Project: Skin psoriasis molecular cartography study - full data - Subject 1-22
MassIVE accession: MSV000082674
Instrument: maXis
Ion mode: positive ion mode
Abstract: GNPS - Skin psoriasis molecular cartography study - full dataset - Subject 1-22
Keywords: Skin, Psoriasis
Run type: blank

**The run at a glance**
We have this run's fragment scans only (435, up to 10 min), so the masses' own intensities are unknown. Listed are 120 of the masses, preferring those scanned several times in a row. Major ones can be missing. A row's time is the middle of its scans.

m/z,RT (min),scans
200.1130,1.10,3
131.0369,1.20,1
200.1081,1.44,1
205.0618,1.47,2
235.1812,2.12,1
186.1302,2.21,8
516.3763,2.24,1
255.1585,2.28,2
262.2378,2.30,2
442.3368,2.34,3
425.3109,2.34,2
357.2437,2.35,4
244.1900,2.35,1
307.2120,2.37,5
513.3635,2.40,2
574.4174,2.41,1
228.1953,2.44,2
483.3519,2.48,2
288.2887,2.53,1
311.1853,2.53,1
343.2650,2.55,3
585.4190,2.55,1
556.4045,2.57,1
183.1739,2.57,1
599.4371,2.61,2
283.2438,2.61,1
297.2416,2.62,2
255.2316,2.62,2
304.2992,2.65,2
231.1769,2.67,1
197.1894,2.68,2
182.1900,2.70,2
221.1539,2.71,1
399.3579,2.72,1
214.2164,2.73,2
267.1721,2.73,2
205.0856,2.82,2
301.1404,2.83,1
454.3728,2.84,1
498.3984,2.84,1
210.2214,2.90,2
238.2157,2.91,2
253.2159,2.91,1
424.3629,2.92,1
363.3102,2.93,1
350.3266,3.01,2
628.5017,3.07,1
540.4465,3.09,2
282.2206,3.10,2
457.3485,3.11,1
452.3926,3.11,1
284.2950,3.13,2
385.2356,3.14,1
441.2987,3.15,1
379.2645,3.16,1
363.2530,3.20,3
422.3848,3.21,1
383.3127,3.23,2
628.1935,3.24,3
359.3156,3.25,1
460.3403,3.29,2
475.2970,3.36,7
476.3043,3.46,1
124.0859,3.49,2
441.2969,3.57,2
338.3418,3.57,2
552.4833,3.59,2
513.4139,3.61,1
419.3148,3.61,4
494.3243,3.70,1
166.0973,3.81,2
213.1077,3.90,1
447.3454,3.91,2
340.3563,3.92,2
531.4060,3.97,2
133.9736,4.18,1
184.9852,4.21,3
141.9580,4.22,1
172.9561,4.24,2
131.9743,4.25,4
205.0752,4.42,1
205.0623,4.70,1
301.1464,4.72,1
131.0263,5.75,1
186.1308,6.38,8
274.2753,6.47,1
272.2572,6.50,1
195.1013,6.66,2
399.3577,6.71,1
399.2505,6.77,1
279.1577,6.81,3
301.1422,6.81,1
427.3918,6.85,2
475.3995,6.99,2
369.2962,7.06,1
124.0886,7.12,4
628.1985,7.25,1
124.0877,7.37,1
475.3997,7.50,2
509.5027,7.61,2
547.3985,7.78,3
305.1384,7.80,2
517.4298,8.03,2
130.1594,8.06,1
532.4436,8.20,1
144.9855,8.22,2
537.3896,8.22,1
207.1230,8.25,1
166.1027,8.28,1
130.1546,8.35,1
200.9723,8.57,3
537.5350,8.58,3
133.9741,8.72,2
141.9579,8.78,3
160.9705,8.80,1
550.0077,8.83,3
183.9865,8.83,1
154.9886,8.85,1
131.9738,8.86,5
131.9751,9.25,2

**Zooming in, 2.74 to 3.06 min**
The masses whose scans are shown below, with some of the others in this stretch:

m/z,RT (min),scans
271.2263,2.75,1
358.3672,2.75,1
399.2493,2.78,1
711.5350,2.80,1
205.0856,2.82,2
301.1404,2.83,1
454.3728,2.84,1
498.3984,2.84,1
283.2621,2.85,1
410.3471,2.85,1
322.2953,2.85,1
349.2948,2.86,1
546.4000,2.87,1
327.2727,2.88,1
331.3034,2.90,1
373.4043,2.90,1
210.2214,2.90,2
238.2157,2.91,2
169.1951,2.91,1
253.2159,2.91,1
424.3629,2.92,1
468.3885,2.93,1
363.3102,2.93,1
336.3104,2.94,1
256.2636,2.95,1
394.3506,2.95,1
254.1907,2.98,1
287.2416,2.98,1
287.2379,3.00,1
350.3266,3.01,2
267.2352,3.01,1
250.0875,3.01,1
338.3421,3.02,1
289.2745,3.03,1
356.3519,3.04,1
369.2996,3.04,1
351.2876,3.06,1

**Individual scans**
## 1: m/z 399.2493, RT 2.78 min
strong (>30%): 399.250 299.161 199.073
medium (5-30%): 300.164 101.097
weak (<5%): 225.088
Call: Assigned product ions: 299.161 C12H28O6P+, 199.073 C6H16O5P+, 101.097 C6H13O+. [M+H]+ of Tri(butoxyethyl)phosphate (C18H39O7P); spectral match. C(CC)COCCOP(=O)(OCCOCCCC)OCCOCCCC The spectrum does not separate it from CCCCOC(C)OP(=O)(OC(C)OCCCC)OC(C)OCCCC. (Organic phosphoric acids and derivatives)

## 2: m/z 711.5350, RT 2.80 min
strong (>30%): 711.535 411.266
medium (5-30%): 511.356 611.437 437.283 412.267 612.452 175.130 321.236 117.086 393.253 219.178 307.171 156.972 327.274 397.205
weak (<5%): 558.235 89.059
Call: By mass alone: 89.059 C4H9O2+.

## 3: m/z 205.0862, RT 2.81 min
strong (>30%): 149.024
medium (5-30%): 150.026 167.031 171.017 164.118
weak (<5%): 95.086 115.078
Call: Mass differences fit C4H8 to 149.024. The ion is C12H13O3+.

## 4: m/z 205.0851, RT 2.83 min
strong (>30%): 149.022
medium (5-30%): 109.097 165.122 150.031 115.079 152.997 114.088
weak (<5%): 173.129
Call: Mass differences fit C4H8 to 149.022. The ion is C12H13O3+. A better scan would help confirm this. Much of the strong signal is not assigned to this ion.

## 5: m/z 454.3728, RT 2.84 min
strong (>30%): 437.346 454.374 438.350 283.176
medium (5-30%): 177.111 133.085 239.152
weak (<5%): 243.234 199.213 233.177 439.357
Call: Assigned ions: 437.346 C23H49O7+, 283.176 C12H27O7+, 177.111 C8H17O4+, 133.085 C6H13O3+. Ion C23H52NO7+, likely [M+NH4]+ of C23H48O7; structure open. Likely class: Organooxygen compounds.
Candidates for C23H48O7 [M+NH4]+, with the chance of each:
- 50% CCCCCCCCCCCOCCOCCOCCOCCOCCOCCO
- 50% none of these

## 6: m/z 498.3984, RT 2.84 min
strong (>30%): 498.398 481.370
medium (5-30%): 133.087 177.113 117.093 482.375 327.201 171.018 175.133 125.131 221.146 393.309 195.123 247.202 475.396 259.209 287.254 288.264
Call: Mass differences fit NH3 to 481.370. By mass alone: 125.131 C9H17+.

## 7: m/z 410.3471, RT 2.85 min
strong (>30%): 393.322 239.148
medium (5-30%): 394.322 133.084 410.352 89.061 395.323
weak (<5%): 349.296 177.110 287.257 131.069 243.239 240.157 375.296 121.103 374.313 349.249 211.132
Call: Assigned product ions: 393.322 C21H45O6+, 349.296 C19H41O5+, 239.148 C10H23O6+. Ion C21H48NO6+, likely [M+NH4]+ of C21H44O6; structure open. Likely class: Organooxygen compounds.
Candidates for C21H44O6 [M+NH4]+, with the chance of each:
- 45% 2-[2-[2-[2-(2-undecoxyethoxy)ethoxy]ethoxy]ethoxy]ethanol, CCCCCCCCCCCOCCOCCOCCOCCOCCO
- 9% CC(C)CCCCCCCCOCCOCCOCCOCCOCCO
- 7% CCC(C)CCCCCCCOCCOCCOCCOCCOCCO
- 4% CCCCCCCC(C)CCOCCOCCOCCOCCOCCO
- 35% none of these

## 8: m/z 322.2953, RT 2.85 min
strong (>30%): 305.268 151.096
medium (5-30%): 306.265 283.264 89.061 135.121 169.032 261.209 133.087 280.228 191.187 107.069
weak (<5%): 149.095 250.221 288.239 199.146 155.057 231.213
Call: Mass differences fit NH3 to 305.268. Fragment formulas: 306.265 C16H36NO4+, 305.268 C17H37O4+, 151.096 C6H15O4+. Ion formula probably C17H40NO4+.

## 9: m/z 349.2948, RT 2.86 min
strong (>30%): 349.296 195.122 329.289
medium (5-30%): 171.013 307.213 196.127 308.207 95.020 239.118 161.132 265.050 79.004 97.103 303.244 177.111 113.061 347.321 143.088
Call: Mass differences fit HF to 329.289. By mass alone: 161.132 C12H17+, 113.061 C6H9O2+.

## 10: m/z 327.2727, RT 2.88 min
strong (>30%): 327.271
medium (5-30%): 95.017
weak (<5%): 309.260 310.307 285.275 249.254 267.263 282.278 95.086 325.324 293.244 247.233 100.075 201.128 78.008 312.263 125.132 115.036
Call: Mass differences fit H2O to 309.260. By mass alone: 125.132 C9H17+, 95.086 C7H11+.

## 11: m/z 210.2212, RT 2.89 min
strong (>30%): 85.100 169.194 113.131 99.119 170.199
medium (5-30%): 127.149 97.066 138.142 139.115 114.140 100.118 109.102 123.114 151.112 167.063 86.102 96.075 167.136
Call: Ion formula probably C14H28N+. A better scan would help confirm this.

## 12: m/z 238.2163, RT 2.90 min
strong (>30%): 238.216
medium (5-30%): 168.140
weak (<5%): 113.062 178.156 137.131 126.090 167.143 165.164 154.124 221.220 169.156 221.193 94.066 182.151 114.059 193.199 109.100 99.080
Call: Assigned ions: 167.143 C11H19O+, 137.131 C10H17+, 126.090 C7H12NO+. Ion formula probably C15H28NO+.

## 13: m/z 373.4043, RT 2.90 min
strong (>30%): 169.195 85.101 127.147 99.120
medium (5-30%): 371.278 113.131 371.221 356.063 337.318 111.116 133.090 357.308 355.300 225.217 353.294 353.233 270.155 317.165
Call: By mass alone: 169.195 C12H25+, 127.147 C9H19+, 111.116 C8H15+, 85.101 C6H13+.

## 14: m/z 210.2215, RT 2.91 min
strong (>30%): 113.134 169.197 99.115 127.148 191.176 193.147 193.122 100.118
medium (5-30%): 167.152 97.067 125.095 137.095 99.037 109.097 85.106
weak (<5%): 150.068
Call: Ion formula probably C14H28N+.

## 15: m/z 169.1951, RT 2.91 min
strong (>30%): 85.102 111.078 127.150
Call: The ion is C12H25+.

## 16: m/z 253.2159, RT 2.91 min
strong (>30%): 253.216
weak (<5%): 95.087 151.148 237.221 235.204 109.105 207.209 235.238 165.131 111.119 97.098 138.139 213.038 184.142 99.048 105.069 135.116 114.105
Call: Mass differences fit H2O to 235.204, CH2O2 to 207.209. Fragments: 235.204 C16H27O+, 207.209 C15H27+, 151.148 C11H19+. The ion is C16H29O2+.

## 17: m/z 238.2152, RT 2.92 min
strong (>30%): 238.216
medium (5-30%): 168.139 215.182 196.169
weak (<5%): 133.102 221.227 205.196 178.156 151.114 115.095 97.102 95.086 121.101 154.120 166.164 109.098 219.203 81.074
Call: Mass differences fit C3H6 to 196.169. Ion formula probably C15H28NO+. A better scan would help confirm this.

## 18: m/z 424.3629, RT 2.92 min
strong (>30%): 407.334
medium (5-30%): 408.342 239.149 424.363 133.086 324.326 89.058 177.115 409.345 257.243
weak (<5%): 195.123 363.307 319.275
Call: Mass differences fit NH3 to 407.334. Peaks explained: 407.334 C22H47O6+, 324.326 C21H42NO+, 239.149 C10H23O6+, 195.123 C8H19O5+. [M+NH4]+ of C22H46O6; probably Laureth-5, CCCCCCCCCCCCOCCOCCOCCOCCOCCO or a near isomer. Likely class: Organooxygen compounds.

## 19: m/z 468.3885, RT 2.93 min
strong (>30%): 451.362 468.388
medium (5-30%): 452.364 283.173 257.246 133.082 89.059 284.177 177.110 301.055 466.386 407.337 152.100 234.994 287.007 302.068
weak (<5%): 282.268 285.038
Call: Mass differences fit NH3 to 451.362. Ion formula probably C24H54NO7+. The call may need more than this one scan.

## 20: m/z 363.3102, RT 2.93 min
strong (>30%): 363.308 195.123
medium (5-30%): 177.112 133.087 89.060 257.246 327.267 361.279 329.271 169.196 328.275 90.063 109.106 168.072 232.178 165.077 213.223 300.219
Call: Peaks explained: 257.246 C16H33O2+, 213.223 C14H29O+, 195.123 C8H19O5+, 169.196 C12H25+. [M+H]+ of C20H42O5; probably 3,6,9,12-Tetraoxatetracosan-1-ol, CCCCCCCCCCCCOCCOCCOCCOCCO or a near isomer. Likely class: Organooxygen compounds.
Candidates for C20H42O5 [M+H]+, with the chance of each:
- 43% 3,6,9,12-Tetraoxatetracosan-1-ol, CCCCCCCCCCCCOCCOCCOCCOCCO
- 4% 2-[2-[2-[2-(4-methylundecoxy)ethoxy]ethoxy]ethoxy]ethanol, CCCCCCCC(C)CCCOCCOCCOCCOCCO
- 3% 2-[2-[2-(2-dodecan-2-yloxyethoxy)ethoxy]ethoxy]ethanol, CCCCCCCCCCC(C)OCCOCCOCCOCCO
- 3% 2-[2-[2-[2-(3-methylundecoxy)ethoxy]ethoxy]ethoxy]ethanol, CCCCCCCCC(C)CCOCCOCCOCCOCCO
- 3% 2-[2-[2-[2-(7-methylundecoxy)ethoxy]ethoxy]ethoxy]ethanol, CCCCC(C)CCCCCCOCCOCCOCCOCCO
- 44% none of these

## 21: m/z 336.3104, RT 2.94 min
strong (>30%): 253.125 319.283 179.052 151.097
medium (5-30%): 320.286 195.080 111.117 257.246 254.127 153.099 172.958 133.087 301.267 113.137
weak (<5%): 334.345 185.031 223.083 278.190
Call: Mass differences fit NH3 to 319.283. By mass alone: 111.117 C8H15+.

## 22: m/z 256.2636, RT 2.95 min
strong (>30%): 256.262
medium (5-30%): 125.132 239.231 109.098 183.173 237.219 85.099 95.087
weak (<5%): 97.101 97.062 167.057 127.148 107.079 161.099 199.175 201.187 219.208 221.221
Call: Assigned ions: 183.173 C12H23O+, 125.132 C9H17+. Ion formula probably C16H34NO+.

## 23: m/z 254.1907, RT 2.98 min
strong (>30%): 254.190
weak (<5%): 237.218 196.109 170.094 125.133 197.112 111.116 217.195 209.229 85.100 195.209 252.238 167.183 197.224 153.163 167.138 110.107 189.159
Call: By mass alone: 111.116 C8H15+.

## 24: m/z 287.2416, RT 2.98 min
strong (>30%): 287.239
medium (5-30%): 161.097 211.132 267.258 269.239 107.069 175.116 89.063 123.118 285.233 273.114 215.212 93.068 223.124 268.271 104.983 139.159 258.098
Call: No confident match or formula.

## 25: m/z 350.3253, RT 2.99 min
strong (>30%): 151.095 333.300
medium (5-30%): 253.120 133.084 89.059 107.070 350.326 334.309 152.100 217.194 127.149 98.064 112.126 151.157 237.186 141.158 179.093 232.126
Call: Mass differences fit NH3 to 333.300. Assigned product ions: 333.300 C19H41O4+, 151.095 C6H15O4+, 127.149 C9H19+, 107.070 C4H11O3+. Ion C19H44NO4+, likely [M+NH4]+ of C19H40O4; structure open. Likely class: Organooxygen compounds.
Candidates for C19H40O4 [M+NH4]+, with the chance of each:
- 43% 2-[2-(2-tridecoxyethoxy)ethoxy]ethanol, CCCCCCCCCCCCCOCCOCCOCCO
- 57% none of these

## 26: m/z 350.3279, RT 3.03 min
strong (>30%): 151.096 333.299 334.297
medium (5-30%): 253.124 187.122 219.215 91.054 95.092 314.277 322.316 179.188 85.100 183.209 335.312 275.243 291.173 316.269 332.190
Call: Ion formula probably C19H44NO4+. A better scan would help confirm this.

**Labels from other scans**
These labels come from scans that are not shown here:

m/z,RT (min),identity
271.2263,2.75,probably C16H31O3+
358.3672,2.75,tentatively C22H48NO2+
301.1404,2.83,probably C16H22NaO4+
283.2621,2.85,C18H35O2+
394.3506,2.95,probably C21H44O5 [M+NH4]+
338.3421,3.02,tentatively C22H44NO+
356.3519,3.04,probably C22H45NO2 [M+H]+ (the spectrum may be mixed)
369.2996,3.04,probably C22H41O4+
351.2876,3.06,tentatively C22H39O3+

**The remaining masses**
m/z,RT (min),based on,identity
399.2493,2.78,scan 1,"putatively Tri(butoxyethyl)phosphate or an isomer, C18H39O7P [M+H]+, usually a lab contaminant"
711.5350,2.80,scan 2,no label
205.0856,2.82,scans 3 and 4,C12H13O3+
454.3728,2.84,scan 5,probably C23H48O7 [M+NH4]+
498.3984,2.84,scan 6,no label
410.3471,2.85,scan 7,probably C21H44O6 [M+NH4]+
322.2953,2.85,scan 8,tentatively C17H40NO4+
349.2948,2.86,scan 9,no label
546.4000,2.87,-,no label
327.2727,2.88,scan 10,no label
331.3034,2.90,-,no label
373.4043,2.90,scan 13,no label
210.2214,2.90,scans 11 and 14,tentatively C14H28N+
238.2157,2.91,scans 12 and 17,tentatively C15H28NO+
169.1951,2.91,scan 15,C12H25+
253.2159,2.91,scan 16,probably C16H29O2+
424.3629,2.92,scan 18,"likely Laureth-5 or an isomer, C22H46O6 [M+NH4]+, usually a lab contaminant"
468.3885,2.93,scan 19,tentatively C24H54NO7+
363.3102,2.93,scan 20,"likely 3,6,9,12-Tetraoxatetracosan-1-ol or an isomer, C20H42O5 [M+H]+, usually a lab contaminant"
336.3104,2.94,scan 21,no label
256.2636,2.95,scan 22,tentatively C16H34NO+
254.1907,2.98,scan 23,no label
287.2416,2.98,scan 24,no label
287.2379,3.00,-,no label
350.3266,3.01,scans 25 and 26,probably C19H40O4 [M+NH4]+
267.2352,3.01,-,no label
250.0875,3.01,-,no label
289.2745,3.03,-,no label